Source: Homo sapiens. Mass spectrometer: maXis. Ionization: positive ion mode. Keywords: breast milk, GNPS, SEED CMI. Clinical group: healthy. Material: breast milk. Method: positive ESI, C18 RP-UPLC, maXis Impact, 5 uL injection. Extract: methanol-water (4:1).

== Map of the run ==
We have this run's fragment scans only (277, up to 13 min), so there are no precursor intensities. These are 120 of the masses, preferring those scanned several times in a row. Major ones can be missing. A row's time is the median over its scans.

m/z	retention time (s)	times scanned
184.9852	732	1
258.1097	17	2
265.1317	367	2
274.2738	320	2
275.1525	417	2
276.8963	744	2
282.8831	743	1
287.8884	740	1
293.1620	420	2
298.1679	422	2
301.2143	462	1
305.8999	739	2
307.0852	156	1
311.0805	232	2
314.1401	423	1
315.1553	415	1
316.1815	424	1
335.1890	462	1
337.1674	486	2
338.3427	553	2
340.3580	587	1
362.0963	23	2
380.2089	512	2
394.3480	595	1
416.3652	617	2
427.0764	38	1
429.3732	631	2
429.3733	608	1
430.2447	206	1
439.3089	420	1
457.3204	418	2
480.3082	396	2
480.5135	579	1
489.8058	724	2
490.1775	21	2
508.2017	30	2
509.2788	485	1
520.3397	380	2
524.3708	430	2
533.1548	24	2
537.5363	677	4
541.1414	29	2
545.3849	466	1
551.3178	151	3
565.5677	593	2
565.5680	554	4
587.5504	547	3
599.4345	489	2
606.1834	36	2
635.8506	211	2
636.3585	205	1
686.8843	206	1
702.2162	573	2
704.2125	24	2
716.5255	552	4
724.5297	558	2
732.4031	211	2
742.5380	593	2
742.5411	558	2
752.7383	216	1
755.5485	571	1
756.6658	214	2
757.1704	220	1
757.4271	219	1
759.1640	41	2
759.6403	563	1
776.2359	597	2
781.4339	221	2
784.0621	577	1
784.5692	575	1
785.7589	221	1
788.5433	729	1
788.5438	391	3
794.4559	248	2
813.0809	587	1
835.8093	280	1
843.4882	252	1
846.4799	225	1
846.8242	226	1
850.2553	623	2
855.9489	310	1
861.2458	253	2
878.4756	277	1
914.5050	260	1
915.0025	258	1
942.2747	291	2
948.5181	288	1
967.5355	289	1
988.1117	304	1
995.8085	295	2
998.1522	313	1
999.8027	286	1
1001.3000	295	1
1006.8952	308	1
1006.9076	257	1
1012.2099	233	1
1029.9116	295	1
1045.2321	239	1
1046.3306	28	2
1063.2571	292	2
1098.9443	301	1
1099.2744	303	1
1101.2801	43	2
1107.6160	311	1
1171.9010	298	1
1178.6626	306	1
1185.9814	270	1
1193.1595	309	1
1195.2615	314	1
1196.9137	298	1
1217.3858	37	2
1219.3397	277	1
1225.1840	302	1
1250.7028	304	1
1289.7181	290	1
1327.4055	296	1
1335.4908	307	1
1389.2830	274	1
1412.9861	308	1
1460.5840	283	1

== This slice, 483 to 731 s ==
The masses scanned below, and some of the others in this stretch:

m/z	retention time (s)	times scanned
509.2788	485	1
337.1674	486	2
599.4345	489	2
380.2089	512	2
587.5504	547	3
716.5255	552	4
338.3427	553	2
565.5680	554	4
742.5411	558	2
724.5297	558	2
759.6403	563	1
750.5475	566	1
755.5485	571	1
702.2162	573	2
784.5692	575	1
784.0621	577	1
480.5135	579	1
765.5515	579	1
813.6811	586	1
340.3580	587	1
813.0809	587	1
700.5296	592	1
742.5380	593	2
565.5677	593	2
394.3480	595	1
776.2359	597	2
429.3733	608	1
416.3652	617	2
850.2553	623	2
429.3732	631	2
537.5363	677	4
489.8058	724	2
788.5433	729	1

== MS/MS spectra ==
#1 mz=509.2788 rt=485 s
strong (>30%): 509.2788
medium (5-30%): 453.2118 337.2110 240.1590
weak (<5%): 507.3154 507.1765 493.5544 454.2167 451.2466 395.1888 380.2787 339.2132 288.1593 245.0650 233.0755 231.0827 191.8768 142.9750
Tentative composition C29H43NaO4P+. This ion alone may not settle the call.

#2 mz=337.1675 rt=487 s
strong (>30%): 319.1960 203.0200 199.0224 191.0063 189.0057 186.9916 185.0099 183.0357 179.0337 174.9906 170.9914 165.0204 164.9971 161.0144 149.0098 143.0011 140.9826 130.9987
Reads as metal adduct ion. This scan alone may not settle the call. (p = 0.69)

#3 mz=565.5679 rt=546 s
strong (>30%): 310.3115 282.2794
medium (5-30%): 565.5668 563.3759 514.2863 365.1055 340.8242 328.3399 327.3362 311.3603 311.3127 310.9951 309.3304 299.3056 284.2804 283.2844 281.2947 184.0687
Tentative composition C36H73N2O2+. (p = 0.79).
Annotated peaks: m/z 565.5668 precursor; m/z 327.3362 C20H43N2O+; m/z 310.3115 C20H40NO+; m/z 299.3056 C18H39N2O+; m/z 282.2794 C18H36NO+; m/z 281.2947 C18H37N2+
Possible structures for C36H72N2O2 [M+H]+ (probability): N-[2-(hexadecanoylamino)ethyl]octadecanamide, CCCCCCCCCCCCCCCCCC(=O)NCCNC(=O)CCCCCCCCCCCCCCC 22%; N-[4-(hexadecanoylamino)butyl]hexadecanamide, CCCCCCCCCCCCCCCC(=O)NCCCCNC(=O)CCCCCCCCCCCCCCC 11%; none of these 67%

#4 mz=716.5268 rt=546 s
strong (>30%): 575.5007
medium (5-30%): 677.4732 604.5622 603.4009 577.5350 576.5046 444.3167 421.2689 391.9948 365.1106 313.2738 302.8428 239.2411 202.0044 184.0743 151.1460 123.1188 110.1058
Tentative composition C39H75NO8P+. This scan alone may not settle the call. (p = 0.77).
Annotated peaks: m/z 603.4009 C32H60O8P+; m/z 575.5007 C37H67O4+; m/z 313.2738 C19H37O3+

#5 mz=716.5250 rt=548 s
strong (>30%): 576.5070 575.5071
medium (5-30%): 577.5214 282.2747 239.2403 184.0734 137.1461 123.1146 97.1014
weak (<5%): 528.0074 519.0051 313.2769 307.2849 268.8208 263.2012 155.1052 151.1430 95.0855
Composition C39H75NO8P+; not identified further. This scan alone may not settle the call.

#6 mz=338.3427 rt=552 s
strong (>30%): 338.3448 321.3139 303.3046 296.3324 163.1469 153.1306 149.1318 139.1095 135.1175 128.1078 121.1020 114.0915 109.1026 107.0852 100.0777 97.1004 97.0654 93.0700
Precursor loses H2O + NH3 to 303.3046, C2H2O to 296.3324. Formula candidates: C22H44NO+ 0.77. Top candidate: [M+H]+ of C22H43NO. Assuming C22H44NO+: assigned ions: 321.3139 C22H41O+, 303.3046 C22H39+, 296.3324 C20H42N+, 149.1318 C11H17+, 135.1175 C10H15+, 128.1078 C7H14NO+, 121.1020 C9H13+, 114.0915 C6H12NO+, 107.0852 C8H11+, 97.1004 C7H13+, 97.0654 C6H9O+, 93.0700 C7H9+.

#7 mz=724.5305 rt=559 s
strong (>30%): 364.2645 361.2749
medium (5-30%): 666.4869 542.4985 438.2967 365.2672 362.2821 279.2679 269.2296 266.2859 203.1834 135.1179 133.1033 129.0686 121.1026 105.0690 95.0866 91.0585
Tentative composition C41H75NO7P+. (p = 0.87).
Annotated peaks: m/z 666.4869 C38H69NO6P+; m/z 438.2967 C21H45NO6P+; m/z 364.2645 C25H34NO+; m/z 362.2821 C19H41NO3P+; m/z 361.2749 C23H37O3+; m/z 279.2679 C19H35O+; m/z 105.0690 C8H9+

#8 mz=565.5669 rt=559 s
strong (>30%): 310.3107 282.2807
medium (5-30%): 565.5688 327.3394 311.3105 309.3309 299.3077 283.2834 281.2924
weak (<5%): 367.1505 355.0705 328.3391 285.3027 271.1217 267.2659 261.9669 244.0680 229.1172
Composition C36H73N2O2+; not identified further. This scan alone may not settle the call.

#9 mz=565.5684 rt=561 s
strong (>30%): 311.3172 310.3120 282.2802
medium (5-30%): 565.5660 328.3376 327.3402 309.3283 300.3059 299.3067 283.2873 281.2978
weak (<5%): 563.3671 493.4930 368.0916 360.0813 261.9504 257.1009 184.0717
Likely N-[2-(hexadecanoylamino)ethyl]octadecanamide, CCCCCCCCCCCCCCCCCC(=O)NCCNC(=O)CCCCCCCCCCCCCCC or a close isomer (C36H72N2O2, [M+H]+). (p = 0.73). Likely class: Fatty Acyls.
Annotated peaks: m/z 565.5660 precursor; m/z 310.3120 C20H40NO+; m/z 299.3067 C18H39N2O+; m/z 282.2802 C18H36NO+

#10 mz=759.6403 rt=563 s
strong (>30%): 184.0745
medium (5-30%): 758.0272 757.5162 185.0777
Fragments are those of a sphingomyelin. Mass fits SM 38:1;O2, C43H87N2O6P, as [M+H]+. Sum composition; the individual chains are not resolved.

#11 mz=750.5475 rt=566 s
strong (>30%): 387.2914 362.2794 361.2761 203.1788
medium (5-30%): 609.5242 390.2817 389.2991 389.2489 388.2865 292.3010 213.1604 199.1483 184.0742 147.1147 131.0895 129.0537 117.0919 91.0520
Composition C43H77NO7P+; not identified further. (p = 1.00).
Annotated peaks: m/z 609.5242 C41H69O3+; m/z 389.2489 C27H33O2+; m/z 388.2865 C24H38NO3+; m/z 361.2761 C26H35N+•; m/z 292.3010 C20H38N+; m/z 203.1788 C15H23+; m/z 199.1483 C15H19+; m/z 184.0742 C5H15NO4P+; m/z 129.0537 C6H9O3+; m/z 117.0919 C6H13O2+

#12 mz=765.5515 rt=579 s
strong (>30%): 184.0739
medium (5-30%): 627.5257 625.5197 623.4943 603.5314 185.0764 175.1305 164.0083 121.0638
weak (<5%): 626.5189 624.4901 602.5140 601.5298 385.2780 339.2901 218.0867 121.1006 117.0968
Tentatively the lipid SM 38:6;O3 (C43H77N2O7P, [M+H]+). (p = 0.59).
Annotated peaks: m/z 602.5140 C38H68NO4+; m/z 339.2901 C21H39O3+; m/z 184.0739 C5H15NO4P+; m/z 121.1006 C9H13+

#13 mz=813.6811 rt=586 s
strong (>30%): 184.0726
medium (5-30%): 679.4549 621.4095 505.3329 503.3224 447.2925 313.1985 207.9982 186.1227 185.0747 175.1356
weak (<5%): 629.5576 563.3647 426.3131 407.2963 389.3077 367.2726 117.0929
SM 42:2;O2, C47H93N2O6P, [M+H]+; sphingomyelin by its class-specific fragments.
Annotated peaks: m/z 503.3224 C25H48N2O6P+; m/z 426.3131 C24H45NO3P+; m/z 407.2963 C28H39O2+; m/z 184.0726 C5H15NO4P+

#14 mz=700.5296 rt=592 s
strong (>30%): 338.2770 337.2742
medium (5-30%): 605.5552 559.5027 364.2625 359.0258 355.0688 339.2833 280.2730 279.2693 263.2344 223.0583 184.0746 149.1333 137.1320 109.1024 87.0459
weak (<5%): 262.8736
Composition C39H75NO7P+; not identified further. (p = 1.00).
Annotated peaks: m/z 337.2742 C21H37O3+; m/z 279.2693 C19H35O+; m/z 149.1333 C11H17+; m/z 137.1320 C10H17+

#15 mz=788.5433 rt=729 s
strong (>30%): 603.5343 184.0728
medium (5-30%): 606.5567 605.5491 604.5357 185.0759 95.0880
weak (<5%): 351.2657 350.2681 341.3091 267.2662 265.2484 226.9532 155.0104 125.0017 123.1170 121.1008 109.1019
Lipid: PS 36:2 (C42H78NO10P, [M+H]+).
Annotated peaks: m/z 605.5491 C39H73O4+; m/z 603.5343 C39H71O4+; m/z 109.1019 C8H13+

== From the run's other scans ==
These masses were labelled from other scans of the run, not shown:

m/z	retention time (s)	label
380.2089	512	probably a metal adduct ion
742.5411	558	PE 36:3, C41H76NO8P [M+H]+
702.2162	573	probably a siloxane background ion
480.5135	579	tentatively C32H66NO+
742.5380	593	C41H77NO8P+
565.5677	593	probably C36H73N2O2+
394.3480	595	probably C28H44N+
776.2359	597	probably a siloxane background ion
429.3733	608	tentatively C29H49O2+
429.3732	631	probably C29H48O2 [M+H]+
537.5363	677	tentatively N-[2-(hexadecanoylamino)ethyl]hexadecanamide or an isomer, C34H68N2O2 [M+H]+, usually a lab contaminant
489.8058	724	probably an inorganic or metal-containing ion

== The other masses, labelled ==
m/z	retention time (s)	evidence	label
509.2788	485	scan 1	tentatively C29H43NaO4P+
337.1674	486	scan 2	probably a metal adduct ion
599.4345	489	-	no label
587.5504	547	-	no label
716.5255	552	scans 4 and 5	tentatively C39H75NO8P+
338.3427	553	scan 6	no label
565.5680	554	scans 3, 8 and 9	likely N-[2-(hexadecanoylamino)ethyl]octadecanamide or an isomer, C36H72N2O2 [M+H]+, usually a lab contaminant
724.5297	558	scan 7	tentatively C41H75NO7P+
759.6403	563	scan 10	SM 38:1;O2, C43H87N2O6P [M+H]+
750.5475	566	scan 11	C43H77NO7P+
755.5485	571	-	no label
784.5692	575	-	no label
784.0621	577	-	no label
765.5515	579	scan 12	tentatively SM 38:6;O3, C43H77N2O7P [M+H]+
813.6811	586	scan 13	SM 42:2;O2, C47H93N2O6P [M+H]+
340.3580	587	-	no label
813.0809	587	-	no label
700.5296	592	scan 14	C39H75NO7P+
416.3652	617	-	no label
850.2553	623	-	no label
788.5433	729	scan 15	PS 36:2, C42H78NO10P [M+H]+